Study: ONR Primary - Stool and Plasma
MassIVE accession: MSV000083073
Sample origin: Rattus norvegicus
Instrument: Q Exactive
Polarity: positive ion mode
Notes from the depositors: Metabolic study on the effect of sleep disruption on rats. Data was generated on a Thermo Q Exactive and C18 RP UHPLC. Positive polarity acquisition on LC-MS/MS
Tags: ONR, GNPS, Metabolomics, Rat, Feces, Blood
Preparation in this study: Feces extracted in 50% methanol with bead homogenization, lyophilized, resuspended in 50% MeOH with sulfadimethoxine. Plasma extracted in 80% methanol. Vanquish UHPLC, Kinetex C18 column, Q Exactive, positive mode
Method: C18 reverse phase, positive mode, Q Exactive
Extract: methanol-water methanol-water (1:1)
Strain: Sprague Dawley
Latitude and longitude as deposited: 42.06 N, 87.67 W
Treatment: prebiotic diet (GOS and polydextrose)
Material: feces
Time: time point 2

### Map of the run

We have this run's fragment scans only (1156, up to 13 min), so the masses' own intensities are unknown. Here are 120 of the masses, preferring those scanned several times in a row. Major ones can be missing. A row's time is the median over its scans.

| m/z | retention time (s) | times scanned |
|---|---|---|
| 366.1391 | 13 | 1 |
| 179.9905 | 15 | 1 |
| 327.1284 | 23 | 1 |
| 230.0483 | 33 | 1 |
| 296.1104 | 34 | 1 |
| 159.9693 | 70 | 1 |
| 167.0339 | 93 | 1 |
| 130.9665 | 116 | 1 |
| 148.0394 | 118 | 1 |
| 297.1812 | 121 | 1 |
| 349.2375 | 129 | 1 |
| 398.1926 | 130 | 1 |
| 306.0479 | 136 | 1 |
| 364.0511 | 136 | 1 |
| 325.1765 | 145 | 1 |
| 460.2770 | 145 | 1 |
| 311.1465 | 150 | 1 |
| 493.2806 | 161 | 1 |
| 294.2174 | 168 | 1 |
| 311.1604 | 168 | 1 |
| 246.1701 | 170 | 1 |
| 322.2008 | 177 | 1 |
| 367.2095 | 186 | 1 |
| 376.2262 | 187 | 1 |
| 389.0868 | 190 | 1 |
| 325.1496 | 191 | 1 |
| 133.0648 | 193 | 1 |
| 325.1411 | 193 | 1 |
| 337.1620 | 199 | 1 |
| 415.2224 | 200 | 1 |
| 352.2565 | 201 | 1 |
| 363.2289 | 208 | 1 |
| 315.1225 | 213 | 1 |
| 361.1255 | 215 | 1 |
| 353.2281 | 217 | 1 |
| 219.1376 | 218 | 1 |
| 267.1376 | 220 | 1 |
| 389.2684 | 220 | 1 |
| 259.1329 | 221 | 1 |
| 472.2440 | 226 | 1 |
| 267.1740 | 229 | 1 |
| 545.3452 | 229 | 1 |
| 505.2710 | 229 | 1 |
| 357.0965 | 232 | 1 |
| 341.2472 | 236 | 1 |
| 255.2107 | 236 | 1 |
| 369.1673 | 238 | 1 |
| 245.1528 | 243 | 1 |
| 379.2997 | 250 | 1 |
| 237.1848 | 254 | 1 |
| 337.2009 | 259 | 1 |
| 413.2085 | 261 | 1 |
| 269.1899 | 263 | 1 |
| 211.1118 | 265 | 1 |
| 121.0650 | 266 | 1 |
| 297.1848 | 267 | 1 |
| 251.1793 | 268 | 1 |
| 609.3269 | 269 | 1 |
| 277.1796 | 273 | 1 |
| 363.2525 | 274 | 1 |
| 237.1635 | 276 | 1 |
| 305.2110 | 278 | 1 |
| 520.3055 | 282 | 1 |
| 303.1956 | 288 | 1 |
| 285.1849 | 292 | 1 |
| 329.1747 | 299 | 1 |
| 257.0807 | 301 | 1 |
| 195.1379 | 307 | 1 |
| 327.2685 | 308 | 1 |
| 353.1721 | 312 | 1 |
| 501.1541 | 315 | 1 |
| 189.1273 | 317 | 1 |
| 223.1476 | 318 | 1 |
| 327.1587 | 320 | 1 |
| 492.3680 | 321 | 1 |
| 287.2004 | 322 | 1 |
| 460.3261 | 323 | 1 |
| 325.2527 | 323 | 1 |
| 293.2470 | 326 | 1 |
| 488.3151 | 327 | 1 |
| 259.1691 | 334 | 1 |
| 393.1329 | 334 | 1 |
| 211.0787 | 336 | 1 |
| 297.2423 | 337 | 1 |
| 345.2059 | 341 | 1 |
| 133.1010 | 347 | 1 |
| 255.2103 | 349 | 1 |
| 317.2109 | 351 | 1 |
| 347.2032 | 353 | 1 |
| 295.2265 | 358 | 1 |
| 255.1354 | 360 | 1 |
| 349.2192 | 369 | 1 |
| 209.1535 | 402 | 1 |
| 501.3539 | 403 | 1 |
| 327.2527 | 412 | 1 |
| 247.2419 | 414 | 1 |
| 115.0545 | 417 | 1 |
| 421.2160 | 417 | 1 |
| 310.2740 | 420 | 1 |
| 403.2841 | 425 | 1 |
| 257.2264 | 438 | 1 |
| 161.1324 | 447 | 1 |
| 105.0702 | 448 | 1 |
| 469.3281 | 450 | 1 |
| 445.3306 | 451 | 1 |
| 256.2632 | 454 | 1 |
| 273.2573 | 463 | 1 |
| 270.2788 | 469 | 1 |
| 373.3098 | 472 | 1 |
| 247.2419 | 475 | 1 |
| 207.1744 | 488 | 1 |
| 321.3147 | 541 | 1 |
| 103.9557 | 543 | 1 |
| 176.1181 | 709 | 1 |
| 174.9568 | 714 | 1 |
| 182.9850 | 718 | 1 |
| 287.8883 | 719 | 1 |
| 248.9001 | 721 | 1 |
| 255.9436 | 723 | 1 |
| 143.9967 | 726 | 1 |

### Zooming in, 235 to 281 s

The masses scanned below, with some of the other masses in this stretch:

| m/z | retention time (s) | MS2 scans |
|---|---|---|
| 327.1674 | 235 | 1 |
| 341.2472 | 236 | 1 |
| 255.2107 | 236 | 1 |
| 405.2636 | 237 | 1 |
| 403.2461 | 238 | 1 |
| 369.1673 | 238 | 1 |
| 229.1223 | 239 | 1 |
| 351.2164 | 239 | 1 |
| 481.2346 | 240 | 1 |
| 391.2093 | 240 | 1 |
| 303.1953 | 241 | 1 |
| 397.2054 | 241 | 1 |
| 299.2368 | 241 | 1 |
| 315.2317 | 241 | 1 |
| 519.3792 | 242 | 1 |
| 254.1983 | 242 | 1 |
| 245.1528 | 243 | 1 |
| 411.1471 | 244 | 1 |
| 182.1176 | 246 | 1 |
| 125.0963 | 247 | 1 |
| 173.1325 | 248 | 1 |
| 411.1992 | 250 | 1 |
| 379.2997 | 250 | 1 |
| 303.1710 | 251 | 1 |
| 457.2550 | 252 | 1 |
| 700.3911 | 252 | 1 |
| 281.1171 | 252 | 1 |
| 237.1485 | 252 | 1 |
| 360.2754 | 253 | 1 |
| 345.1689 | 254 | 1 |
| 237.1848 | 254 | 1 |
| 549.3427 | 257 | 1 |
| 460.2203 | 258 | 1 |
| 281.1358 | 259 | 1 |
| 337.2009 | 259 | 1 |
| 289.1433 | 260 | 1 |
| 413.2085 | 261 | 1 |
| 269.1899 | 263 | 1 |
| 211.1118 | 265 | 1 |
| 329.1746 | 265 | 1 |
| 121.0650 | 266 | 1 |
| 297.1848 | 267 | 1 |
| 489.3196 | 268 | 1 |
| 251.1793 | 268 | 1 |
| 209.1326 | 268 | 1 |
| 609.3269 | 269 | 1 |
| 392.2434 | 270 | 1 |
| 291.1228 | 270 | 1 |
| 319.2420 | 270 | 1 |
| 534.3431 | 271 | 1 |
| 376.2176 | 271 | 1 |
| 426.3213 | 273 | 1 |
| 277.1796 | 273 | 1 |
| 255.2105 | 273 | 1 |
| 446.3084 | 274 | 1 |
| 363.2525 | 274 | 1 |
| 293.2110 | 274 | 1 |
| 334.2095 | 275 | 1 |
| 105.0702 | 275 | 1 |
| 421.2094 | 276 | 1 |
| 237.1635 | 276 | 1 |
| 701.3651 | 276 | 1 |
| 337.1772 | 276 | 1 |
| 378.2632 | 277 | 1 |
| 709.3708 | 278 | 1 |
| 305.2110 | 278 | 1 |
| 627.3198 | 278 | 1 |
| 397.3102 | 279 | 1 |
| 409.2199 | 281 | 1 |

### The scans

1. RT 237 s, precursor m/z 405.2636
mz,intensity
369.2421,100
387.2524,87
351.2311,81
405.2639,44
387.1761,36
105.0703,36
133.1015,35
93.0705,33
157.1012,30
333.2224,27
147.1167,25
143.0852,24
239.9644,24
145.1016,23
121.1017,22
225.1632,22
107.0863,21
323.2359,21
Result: Likely formula C24H36O5 ([M+H]+, ion C24H37O5+).
Peak assignments:
  m/z 405.2639 C24H37O5+ (precursor)
  m/z 387.2524 C24H35O4+ (loss of H2O)
  m/z 369.2421 C24H33O3+ (loss of 2 H2O)
  m/z 333.2224 C24H29O+
  m/z 225.1632 C17H21+
  m/z 157.1012 C12H13+
  m/z 147.1167 C11H15+
  m/z 145.1016 C11H13+
  m/z 143.0852 C11H11+
  m/z 133.1015 C10H13+
  m/z 121.1017 C9H13+
  m/z 107.0863 C8H11+
  m/z 105.0703 C8H9+
  m/z 93.0705 C7H9+
Ranked candidates for C24H36O5 [M+H]+:
  6,7-diketolithocholic acid, CC(CCC(=O)O)C1CCC2C3C(=O)C(=O)C4CC(O)CCC4(C)C3CCC12C (6%)
  2beta,3beta-Dihydroxy-6-oxo-5alpha-chol-7-en-24-oic acid, CC(CCC(=O)O)C1CCC2C3=CC(=O)C4CC(O)C(O)CC4(C)C3CCC21C (5%)
  7beta-hydroxy-3,12-dioxo-5beta-cholan-24-oate, CC(CCC(=O)O)C1CCC2C3C(O)CC4CC(=O)CCC4(C)C3CC(=O)C12C (4%)
  something else (85%)

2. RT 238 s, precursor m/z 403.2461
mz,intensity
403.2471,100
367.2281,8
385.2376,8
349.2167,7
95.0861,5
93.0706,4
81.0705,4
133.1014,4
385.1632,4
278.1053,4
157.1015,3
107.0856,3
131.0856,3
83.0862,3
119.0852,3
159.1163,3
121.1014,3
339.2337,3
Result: Likely formula C24H34O5 ([M+H]+, ion C24H35O5+). Class: Steroids and steroid derivatives. A better scan would help confirm this.
Peak assignments:
  m/z 403.2471 C24H35O5+ (precursor)
  m/z 385.2376 C24H33O4+ (loss of H2O)
  m/z 367.2281 C24H31O3+ (loss of 2 H2O)
  m/z 349.2167 C24H29O2+ (loss of 3 H2O)
  m/z 159.1163 C12H15+
  m/z 157.1015 C12H13+
  m/z 133.1014 C10H13+
  m/z 131.0856 C10H11+
  m/z 121.1014 C9H13+
  m/z 119.0852 C9H11+
  m/z 107.0856 C8H11+
  m/z 95.0861 C7H11+
  m/z 93.0706 C7H9+
  m/z 83.0862 C6H11+
  m/z 81.0705 C6H9+

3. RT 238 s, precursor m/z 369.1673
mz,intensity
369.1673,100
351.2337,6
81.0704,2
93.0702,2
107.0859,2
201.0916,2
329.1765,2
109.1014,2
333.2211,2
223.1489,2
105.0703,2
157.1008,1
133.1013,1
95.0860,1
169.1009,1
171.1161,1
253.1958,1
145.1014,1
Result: By mass alone: 169.1009 C13H13+, 145.1014 C11H13+, 133.1013 C10H13+, 109.1014 C8H13+, 107.0859 C8H11+, 105.0703 C8H9+, 95.0860 C7H11+, 93.0702 C7H9+, 81.0704 C6H9+.

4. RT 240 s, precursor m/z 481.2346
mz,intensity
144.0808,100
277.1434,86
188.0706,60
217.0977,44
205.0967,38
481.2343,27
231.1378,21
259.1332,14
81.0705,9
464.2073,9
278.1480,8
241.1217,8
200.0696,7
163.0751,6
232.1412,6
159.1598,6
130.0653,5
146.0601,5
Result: By mass alone: 144.0808 C10H10N+, 130.0653 C9H8N+, 81.0705 C6H9+.

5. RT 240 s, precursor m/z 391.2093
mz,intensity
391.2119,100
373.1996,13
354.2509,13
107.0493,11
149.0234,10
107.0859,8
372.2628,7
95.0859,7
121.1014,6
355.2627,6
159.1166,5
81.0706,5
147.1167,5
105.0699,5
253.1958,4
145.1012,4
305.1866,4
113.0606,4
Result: Tentative composition C20H32NaO6+.
Peak assignments:
  m/z 391.2119 C20H32NaO6+ (precursor)
  m/z 373.1996 C20H30NaO5+ (loss of H2O)
  m/z 253.1958 C19H25+
  m/z 159.1166 C12H15+
  m/z 149.0234 C8H5O3+
  m/z 147.1167 C11H15+
  m/z 145.1012 C11H13+
  m/z 121.1014 C9H13+
  m/z 113.0606 C6H9O2+
  m/z 107.0859 C8H11+
  m/z 107.0493 C7H7O+
  m/z 105.0699 C8H9+
  m/z 95.0859 C7H11+
  m/z 81.0706 C6H9+

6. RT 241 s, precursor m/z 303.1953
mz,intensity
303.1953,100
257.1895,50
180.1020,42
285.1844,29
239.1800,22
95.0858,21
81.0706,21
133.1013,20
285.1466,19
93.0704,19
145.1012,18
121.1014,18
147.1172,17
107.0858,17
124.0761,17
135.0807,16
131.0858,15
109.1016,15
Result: Tentative composition C19H27O3+. Possibly formed in the source.
Peak assignments:
  m/z 303.1953 C19H27O3+ (precursor)
  m/z 285.1844 C19H25O2+ (loss of H2O)
  m/z 257.1895 C18H25O+ (loss of CH2O2)
  m/z 239.1800 C18H23+ (loss of CH2O2 + H2O)
  m/z 147.1172 C11H15+
  m/z 145.1012 C11H13+
  m/z 135.0807 C9H11O+
  m/z 133.1013 C10H13+
  m/z 131.0858 C10H11+
  m/z 121.1014 C9H13+
  m/z 109.1016 C8H13+
  m/z 107.0858 C8H11+
  m/z 95.0858 C7H11+
  m/z 93.0704 C7H9+
  m/z 81.0706 C6H9+

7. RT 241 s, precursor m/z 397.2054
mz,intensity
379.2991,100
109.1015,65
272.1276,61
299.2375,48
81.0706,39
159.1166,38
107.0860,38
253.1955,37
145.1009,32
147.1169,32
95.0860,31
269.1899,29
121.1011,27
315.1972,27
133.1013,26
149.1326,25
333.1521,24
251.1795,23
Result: By mass alone: 159.1166 C12H15+, 149.1326 C11H17+, 147.1169 C11H15+, 145.1009 C11H13+, 133.1013 C10H13+, 121.1011 C9H13+, 109.1015 C8H13+, 107.0860 C8H11+, 95.0860 C7H11+, 81.0706 C6H9+.

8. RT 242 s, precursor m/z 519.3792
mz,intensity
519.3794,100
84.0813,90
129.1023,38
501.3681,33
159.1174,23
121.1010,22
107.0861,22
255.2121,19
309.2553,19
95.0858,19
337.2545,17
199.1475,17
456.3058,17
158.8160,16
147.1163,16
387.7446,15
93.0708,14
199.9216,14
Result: Likely formula C30H50N2O5 ([M+H]+, ion C30H51N2O5+). Class: Steroids and steroid derivatives.
Peak assignments:
  m/z 519.3794 C30H51N2O5+ (precursor)
  m/z 501.3681 C30H49N2O4+ (loss of H2O)
  m/z 255.2121 C19H27+
  m/z 199.1475 C15H19+
  m/z 159.1174 C12H15+
  m/z 147.1163 C11H15+
  m/z 129.1023 C6H13N2O+
  m/z 121.1010 C9H13+
  m/z 107.0861 C8H11+
  m/z 95.0858 C7H11+
  m/z 93.0708 C7H9+
  m/z 84.0813 C5H10N+
Ranked candidates for C30H50N2O5 [M+H]+:
  CC(=CCC(=O)NC(CCCCN)C(=O)O)C1CCC2C3C(O)CC4CC(O)CCC4(C)C3CCC12C (in silico) (19%)
  something else (81%)

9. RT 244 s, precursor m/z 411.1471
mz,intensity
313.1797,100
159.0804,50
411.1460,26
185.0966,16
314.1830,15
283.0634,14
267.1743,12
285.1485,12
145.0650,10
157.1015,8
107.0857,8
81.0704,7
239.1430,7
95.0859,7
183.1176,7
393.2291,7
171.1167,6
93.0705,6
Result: Likely formula C20H26O7S ([M+H]+, ion C20H27O7S+).
Peak assignments:
  m/z 411.1460 C20H27O7S+ (precursor)
  m/z 313.1797 C20H25O3+ (loss of H2O4S)
  m/z 285.1485 C18H21O3+
  m/z 283.0634 C13H15O5S+
  m/z 267.1743 C19H23O+
  m/z 239.1430 C17H19O+
  m/z 185.0966 C13H13O+
  m/z 183.1176 C14H15+
  m/z 171.1167 C13H15+
  m/z 159.0804 C11H11O+
  m/z 157.1015 C12H13+
  m/z 145.0650 C10H9O+
  m/z 107.0857 C8H11+
  m/z 95.0859 C7H11+
  m/z 93.0705 C7H9+
  m/z 81.0704 C6H9+
Ranked candidates for C20H26O7S [M+H]+:
  CC(C)(OS(=O)(=O)O)c1ccc2c(c1)C(=O)CC1C(C)(C(=O)O)CCCC21C (in silico) (12%)
  CC(COS(=O)(=O)O)c1ccc2c(c1)C(=O)CC1C(C)(C(=O)O)CCCC21C (in silico) (4%)
  something else (84%)

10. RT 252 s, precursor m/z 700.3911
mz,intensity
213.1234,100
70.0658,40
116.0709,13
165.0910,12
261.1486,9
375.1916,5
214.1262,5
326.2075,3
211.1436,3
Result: By mass alone: 116.0709 C5H10NO2+, 70.0658 C4H8N+. Commonly read as 70.0658 (proline immonium), though other structures fit.

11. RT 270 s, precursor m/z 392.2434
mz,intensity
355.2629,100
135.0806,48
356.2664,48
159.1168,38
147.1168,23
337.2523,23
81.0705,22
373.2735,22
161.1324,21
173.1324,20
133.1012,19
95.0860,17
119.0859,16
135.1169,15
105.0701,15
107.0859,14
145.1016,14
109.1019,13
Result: Tentative composition C22H34NO5+. A better scan would help confirm this.
Peak assignments:
  m/z 173.1324 C13H17+
  m/z 161.1324 C12H17+
  m/z 159.1168 C12H15+
  m/z 147.1168 C11H15+
  m/z 145.1016 C11H13+
  m/z 135.1169 C10H15+
  m/z 135.0806 C9H11O+
  m/z 133.1012 C10H13+
  m/z 119.0859 C9H11+
  m/z 109.1019 C8H13+
  m/z 107.0859 C8H11+
  m/z 105.0701 C8H9+
  m/z 95.0860 C7H11+
  m/z 81.0705 C6H9+

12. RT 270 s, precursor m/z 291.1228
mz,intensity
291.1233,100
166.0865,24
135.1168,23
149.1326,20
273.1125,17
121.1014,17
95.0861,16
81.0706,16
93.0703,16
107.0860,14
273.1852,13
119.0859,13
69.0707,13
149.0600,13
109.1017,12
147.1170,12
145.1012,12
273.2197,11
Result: Composition C16H19O5+; not identified further.
Peak assignments:
  m/z 291.1233 C16H19O5+ (precursor)
  m/z 273.1125 C16H17O4+ (loss of H2O)
  m/z 149.0600 C9H9O2+
  m/z 147.1170 C11H15+
  m/z 145.1012 C11H13+
  m/z 135.1168 C10H15+
  m/z 121.1014 C9H13+
  m/z 119.0859 C9H11+
  m/z 109.1017 C8H13+
  m/z 107.0860 C8H11+
  m/z 95.0861 C7H11+
  m/z 93.0703 C7H9+
  m/z 81.0706 C6H9+
  m/z 69.0707 C5H9+

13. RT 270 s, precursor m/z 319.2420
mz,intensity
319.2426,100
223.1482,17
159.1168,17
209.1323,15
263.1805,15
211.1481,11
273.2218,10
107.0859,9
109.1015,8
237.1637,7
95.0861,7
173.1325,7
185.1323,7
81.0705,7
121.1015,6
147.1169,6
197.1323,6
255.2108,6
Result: Tentative composition C24H31+.
Peak assignments:
  m/z 319.2426 C24H31+ (precursor)
  m/z 263.1805 C20H23+ (loss of C4H8)
  m/z 255.2108 C19H27+ (loss of C5H4)
  m/z 237.1637 C18H21+ (loss of C6H10)
  m/z 223.1482 C17H19+ (loss of C7H12)
  m/z 211.1481 C16H19+
  m/z 209.1323 C16H17+
  m/z 197.1323 C15H17+
  m/z 185.1323 C14H17+
  m/z 173.1325 C13H17+
  m/z 159.1168 C12H15+
  m/z 147.1169 C11H15+
  m/z 121.1015 C9H13+
  m/z 109.1015 C8H13+
  m/z 107.0859 C8H11+
  m/z 95.0861 C7H11+
  m/z 81.0705 C6H9+

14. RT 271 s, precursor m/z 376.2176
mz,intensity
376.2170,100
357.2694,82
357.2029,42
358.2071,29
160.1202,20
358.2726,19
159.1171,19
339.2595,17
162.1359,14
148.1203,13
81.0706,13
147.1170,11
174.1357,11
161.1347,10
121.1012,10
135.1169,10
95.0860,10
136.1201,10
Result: Tentative composition C20H32NaO5+. The selected precursor is its M+1 isotope peak.

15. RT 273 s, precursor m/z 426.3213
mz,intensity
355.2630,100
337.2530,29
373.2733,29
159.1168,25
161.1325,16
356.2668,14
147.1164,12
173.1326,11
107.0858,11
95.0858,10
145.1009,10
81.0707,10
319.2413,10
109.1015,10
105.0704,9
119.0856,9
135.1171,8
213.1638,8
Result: [M+NH4]+ of C24H40O5, probably Muricholic acid, CC(CCC(=O)O)C1CCC2C3C(O)C(O)C4CC(O)CCC4(C)C3CCC12C. Class: Steroids and steroid derivatives.
Peak assignments:
  m/z 373.2733 C24H37O3+ (loss of 2 H2O + NH3)
  m/z 355.2630 C24H35O2+
  m/z 337.2530 C24H33O+
  m/z 213.1638 C16H21+
  m/z 173.1326 C13H17+
  m/z 161.1325 C12H17+
  m/z 159.1168 C12H15+
  m/z 147.1164 C11H15+
  m/z 145.1009 C11H13+
  m/z 135.1171 C10H15+
  m/z 119.0856 C9H11+
  m/z 109.1015 C8H13+
  m/z 107.0858 C8H11+
  m/z 105.0704 C8H9+
  m/z 95.0858 C7H11+
  m/z 81.0707 C6H9+
Ranked candidates for C24H40O5 [M+NH4]+:
  Muricholic acid, CC(CCC(=O)O)C1CCC2C3C(O)C(O)C4CC(O)CCC4(C)C3CCC12C (73%)
  CC(CCC(=O)O)C1CCC2C3C(O)CC4CC(O)CCC4(C)C3C(O)CC12C (5%)
  something else (22%)

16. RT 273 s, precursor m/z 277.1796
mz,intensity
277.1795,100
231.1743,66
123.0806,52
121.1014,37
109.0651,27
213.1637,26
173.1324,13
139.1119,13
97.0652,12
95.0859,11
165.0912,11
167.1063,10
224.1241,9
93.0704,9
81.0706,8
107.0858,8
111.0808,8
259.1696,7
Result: [M+H]+ of C17H24O3; best candidate, uncertain: 13-Keto-8(14)-Podocarpen-18-oic acid, CC1(C(=O)O)CCCC2(C)C3CCC(=O)C=C3CCC12.
Peak assignments:
  m/z 277.1795 C17H25O3+ (precursor)
  m/z 259.1696 C17H23O2+ (loss of H2O)
  m/z 231.1743 C16H23O+ (loss of CH2O2)
  m/z 213.1637 C16H21+ (loss of CH2O2 + H2O)
  m/z 173.1324 C13H17+
  m/z 167.1063 C10H15O2+
  m/z 165.0912 C10H13O2+
  m/z 139.1119 C9H15O+
  m/z 123.0806 C8H11O+
  m/z 121.1014 C9H13+
  m/z 111.0808 C7H11O+
  m/z 109.0651 C7H9O+
  m/z 107.0858 C8H11+
  m/z 97.0652 C6H9O+
  m/z 95.0859 C7H11+
  m/z 93.0704 C7H9+
  m/z 81.0706 C6H9+
Ranked candidates for C17H24O3 [M+H]+:
  13-Keto-8(14)-Podocarpen-18-oic acid, CC1(C(=O)O)CCCC2(C)C3CCC(=O)C=C3CCC12 (59%)
  something else (41%)

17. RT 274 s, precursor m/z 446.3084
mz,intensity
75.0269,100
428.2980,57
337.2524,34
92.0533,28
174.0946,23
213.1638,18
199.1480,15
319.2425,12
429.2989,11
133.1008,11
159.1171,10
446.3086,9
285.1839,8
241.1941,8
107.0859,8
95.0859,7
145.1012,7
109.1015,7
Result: [M+H-2H2O]+ of C27H47NO4S; best candidate, uncertain: CSCCNC(=O)CCC(C)C1CCC2C3C(O)CC4CC(O)CCC4(C)C3CC(O)C12C.
Peak assignments:
  m/z 446.3086 C27H44NO2S+ (precursor)
  m/z 428.2980 C27H42NOS+ (loss of H2O)
  m/z 337.2524 C24H33O+
  m/z 319.2425 C24H31+
  m/z 213.1638 C16H21+
  m/z 199.1480 C15H19+
  m/z 174.0946 C8H16NOS+
  m/z 159.1171 C12H15+
  m/z 145.1012 C11H13+
  m/z 133.1008 C10H13+
  m/z 109.1015 C8H13+
  m/z 107.0859 C8H11+
  m/z 95.0859 C7H11+
  m/z 92.0533 C3H10NS+
  m/z 75.0269 C3H7S+
Ranked candidates for C27H47NO4S [M+H-2H2O]+:
  CSCCNC(=O)CCC(C)C1CCC2C3C(O)CC4CC(O)CCC4(C)C3CC(O)C12C (65%)
  something else (35%)

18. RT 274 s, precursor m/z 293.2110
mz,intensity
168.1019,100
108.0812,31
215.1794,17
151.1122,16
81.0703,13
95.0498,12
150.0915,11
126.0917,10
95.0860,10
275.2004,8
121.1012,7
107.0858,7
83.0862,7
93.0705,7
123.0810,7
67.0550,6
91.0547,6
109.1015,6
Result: Composition C18H29O3+; not identified further. Some main peaks are unassigned, so the spectrum may be mixed.

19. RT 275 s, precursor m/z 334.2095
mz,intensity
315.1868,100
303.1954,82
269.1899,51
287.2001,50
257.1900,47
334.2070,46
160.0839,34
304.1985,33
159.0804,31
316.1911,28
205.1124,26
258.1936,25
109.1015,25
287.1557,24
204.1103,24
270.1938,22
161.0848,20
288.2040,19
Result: Likely formula C20H28O4 ([M+H]+, ion C20H29O4+). The selected precursor is its M+1 isotope peak.

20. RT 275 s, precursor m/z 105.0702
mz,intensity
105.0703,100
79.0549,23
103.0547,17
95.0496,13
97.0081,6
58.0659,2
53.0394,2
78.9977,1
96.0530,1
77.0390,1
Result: Composition C8H9+; not identified further. Possibly formed in the source.

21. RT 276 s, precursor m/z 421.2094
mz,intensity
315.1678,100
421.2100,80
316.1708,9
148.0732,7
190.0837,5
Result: Likely formula C23H30N2O4 ([M+Na]+, ion C23H30N2NaO4+).
Peak assignments:
  m/z 421.2100 C23H30N2NaO4+ (precursor)
  m/z 315.1678 C16H24N2NaO3+
  m/z 190.0837 C9H13NNaO2+
  m/z 148.0732 C7H11NNaO+

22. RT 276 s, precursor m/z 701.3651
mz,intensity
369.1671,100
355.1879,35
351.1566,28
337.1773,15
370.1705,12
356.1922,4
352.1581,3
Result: Tentative composition C40H54NaO9+.
Peak assignments:
  m/z 369.1671 C20H26NaO5+
  m/z 355.1879 C20H28NaO4+
  m/z 351.1566 C20H24NaO4+
  m/z 337.1773 C20H26NaO3+

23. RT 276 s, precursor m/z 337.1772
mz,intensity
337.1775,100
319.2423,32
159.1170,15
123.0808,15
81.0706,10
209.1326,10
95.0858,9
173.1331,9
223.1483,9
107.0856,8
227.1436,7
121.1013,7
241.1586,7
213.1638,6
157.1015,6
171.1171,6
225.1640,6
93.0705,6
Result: Likely formula C20H26O3 ([M+Na]+, ion C20H26NaO3+). A better scan would help confirm this.
Peak assignments:
  m/z 337.1775 C20H26NaO3+ (precursor)
  m/z 241.1586 C17H21O+ (loss of C3H5NaO2)
  m/z 227.1436 C16H19O+
  m/z 225.1640 C17H21+
  m/z 223.1483 C17H19+
  m/z 213.1638 C16H21+
  m/z 209.1326 C16H17+
  m/z 173.1331 C13H17+
  m/z 171.1171 C13H15+
  m/z 159.1170 C12H15+
  m/z 157.1015 C12H13+
  m/z 123.0808 C8H11O+
  m/z 121.1013 C9H13+
  m/z 107.0856 C8H11+
  m/z 95.0858 C7H11+
  m/z 93.0705 C7H9+
  m/z 81.0706 C6H9+
Ranked candidates for C20H26O3 [M+Na]+:
  4-Oxoretinoic acid, CC(C=CC1=C(C)C(=O)CCC1(C)C)=CC=CC(C)=CC(=O)O (29%)
  CC1CC(=O)CC2=CCC3C4CCC(=O)C4(C)CCC3C21C=O (6%)
  something else (65%)

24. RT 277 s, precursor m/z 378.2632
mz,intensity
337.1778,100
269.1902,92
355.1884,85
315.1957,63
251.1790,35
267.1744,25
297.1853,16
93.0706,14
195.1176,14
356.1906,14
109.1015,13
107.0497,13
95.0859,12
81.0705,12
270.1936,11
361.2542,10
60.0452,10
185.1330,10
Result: Likely formula C22H32O4 ([M+NH4]+, ion C22H36NO4+).
Peak assignments:
  m/z 315.1957 C20H27O3+
  m/z 297.1853 C20H25O2+
  m/z 269.1902 C19H25O+
  m/z 267.1744 C19H23O+
  m/z 251.1790 C19H23+
  m/z 195.1176 C15H15+
  m/z 185.1330 C14H17+
  m/z 109.1015 C8H13+
  m/z 107.0497 C7H7O+
  m/z 95.0859 C7H11+
  m/z 93.0706 C7H9+
  m/z 81.0705 C6H9+

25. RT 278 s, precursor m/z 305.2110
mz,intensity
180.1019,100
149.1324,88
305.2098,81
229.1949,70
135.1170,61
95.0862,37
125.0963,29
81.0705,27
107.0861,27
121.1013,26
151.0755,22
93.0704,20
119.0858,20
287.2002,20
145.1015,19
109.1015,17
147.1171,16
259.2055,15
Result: Composition C19H29O3+; not identified further.
Peak assignments:
  m/z 305.2098 C19H29O3+ (precursor)
  m/z 287.2002 C19H27O2+ (loss of H2O)
  m/z 259.2055 C18H27O+ (loss of CH2O2)
  m/z 229.1949 C17H25+ (loss of C2H4O3)
  m/z 151.0755 C9H11O2+
  m/z 149.1324 C11H17+
  m/z 147.1171 C11H15+
  m/z 145.1015 C11H13+
  m/z 135.1170 C10H15+
  m/z 125.0963 C8H13O+
  m/z 121.1013 C9H13+
  m/z 119.0858 C9H11+
  m/z 109.1015 C8H13+
  m/z 107.0861 C8H11+
  m/z 95.0862 C7H11+
  m/z 93.0704 C7H9+
  m/z 81.0705 C6H9+

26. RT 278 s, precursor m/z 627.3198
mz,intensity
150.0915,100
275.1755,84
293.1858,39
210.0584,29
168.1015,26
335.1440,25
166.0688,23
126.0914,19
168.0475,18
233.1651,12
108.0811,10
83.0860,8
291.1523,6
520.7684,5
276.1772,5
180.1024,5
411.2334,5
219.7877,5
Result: Likely formula C33H46N4O6S ([M+H]+, ion C33H47N4O6S+).
Peak assignments:
  m/z 293.1858 C16H25N2O3+
  m/z 291.1523 C16H23N2OS+
  m/z 275.1755 C16H23N2O2+
  m/z 233.1651 C14H21N2O+
  m/z 210.0584 C10H12NO2S+
  m/z 180.1024 C10H14NO2+
  m/z 168.1015 C9H14NO2+
  m/z 168.0475 C8H10NOS+
  m/z 166.0688 C9H12NS+
  m/z 150.0915 C9H12NO+
  m/z 126.0914 C7H12NO+
  m/z 108.0811 C7H10N+
  m/z 83.0860 C6H11+

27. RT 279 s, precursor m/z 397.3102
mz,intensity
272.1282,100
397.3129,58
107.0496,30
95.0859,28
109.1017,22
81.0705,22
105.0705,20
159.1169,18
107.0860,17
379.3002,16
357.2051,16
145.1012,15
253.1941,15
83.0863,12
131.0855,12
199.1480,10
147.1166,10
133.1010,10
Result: Composition C27H41O2+; not identified further.
Peak assignments:
  m/z 397.3129 C27H41O2+ (precursor)
  m/z 379.3002 C27H39O+ (loss of H2O)
  m/z 199.1480 C15H19+
  m/z 159.1169 C12H15+
  m/z 147.1166 C11H15+
  m/z 145.1012 C11H13+
  m/z 133.1010 C10H13+
  m/z 131.0855 C10H11+
  m/z 109.1017 C8H13+
  m/z 107.0860 C8H11+
  m/z 107.0496 C7H7O+
  m/z 105.0705 C8H9+
  m/z 95.0859 C7H11+
  m/z 83.0863 C6H11+
  m/z 81.0705 C6H9+
Ranked candidates:
  delta7-Dafachronic acid, CC(CCCC(C)C1CCC2C3=CCC4CC(=O)CCC4(C)C3CCC21C)C(=O)O as [M+H-H2O]+ (7%)
  3beta,7alpha-Dihydroxy-5-cholestenoate, CC(CCCC(C)C1CCC2C3C(O)C=C4CC(O)CCC4(C)C3CCC12C)C(=O)O as [M+H-2H2O]+ (4%)
  something else (89%)

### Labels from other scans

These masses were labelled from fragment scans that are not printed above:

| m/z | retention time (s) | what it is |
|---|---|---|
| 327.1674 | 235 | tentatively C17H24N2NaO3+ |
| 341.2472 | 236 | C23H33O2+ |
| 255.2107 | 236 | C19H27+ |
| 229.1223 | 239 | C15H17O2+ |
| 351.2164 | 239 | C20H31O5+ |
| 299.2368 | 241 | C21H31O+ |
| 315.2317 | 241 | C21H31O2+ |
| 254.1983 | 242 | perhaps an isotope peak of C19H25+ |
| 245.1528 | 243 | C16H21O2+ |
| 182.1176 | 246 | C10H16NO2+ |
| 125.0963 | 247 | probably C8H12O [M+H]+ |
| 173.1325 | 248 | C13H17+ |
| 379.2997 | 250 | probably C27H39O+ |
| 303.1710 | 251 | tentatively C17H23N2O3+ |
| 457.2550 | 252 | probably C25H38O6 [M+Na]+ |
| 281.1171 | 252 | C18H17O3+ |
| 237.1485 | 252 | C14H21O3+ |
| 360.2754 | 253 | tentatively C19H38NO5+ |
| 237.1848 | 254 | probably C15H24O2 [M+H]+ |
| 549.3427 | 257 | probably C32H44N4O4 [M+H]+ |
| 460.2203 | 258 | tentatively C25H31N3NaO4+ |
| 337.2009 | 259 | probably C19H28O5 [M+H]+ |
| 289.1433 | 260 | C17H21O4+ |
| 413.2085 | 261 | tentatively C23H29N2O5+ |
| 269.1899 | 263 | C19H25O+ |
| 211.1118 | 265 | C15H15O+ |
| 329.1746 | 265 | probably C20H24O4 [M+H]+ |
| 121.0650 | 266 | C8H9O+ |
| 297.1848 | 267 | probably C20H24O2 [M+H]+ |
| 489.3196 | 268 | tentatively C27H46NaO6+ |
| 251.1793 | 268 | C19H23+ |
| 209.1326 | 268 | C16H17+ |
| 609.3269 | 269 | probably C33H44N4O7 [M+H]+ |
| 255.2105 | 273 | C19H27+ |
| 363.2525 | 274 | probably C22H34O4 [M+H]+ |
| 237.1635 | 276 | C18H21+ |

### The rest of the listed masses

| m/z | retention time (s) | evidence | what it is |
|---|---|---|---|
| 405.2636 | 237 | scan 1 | probably C24H36O5 [M+H]+ |
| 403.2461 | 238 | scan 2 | probably C24H34O5 [M+H]+ |
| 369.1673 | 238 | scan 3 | unknown |
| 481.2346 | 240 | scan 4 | unknown |
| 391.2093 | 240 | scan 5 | tentatively C20H32NaO6+ |
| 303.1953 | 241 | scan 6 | tentatively C19H27O3+, in a PEG-type series, so probably a contaminant |
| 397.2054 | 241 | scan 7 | unknown |
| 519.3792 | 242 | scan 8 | probably C30H50N2O5 [M+H]+ |
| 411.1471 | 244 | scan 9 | probably C20H26O7S [M+H]+ |
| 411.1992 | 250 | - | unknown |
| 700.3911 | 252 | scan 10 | unknown |
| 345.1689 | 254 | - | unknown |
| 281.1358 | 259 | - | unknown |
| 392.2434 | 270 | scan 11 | tentatively C22H34NO5+ |
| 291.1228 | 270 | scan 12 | C16H19O5+ |
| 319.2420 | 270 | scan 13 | tentatively C24H31+ |
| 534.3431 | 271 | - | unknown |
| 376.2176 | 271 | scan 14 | perhaps an isotope peak of C20H32NaO5+ |
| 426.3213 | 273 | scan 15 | likely Muricholic acid, C24H40O5 [M+NH4]+ |
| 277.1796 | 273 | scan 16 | tentatively 13-Keto-8(14)-Podocarpen-18-oic acid, C17H24O3 [M+H]+ |
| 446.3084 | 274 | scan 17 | tentatively CSCCNC(=O)CCC(C)C1CCC2C3C(O)CC4CC(O)CCC4(C)C3CC(O)C12C, C27H47NO4S [M+H-2H2O]+ |
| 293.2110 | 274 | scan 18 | probably C18H29O3+ (the spectrum may be mixed) |
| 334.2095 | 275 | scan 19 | perhaps an isotope peak of C20H29O4+ |
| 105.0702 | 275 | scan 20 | probably C8H9+ |
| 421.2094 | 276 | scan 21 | probably C23H30N2O4 [M+Na]+ |
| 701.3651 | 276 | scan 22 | tentatively C40H54NaO9+ |
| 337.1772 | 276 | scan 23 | probably C20H26O3 [M+Na]+ |
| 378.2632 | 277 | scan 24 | probably C22H32O4 [M+NH4]+ |
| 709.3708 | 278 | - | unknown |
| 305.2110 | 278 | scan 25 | C19H29O3+ |
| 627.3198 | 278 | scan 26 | probably C33H46N4O6S [M+H]+ |
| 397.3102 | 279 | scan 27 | C27H41O2+ |
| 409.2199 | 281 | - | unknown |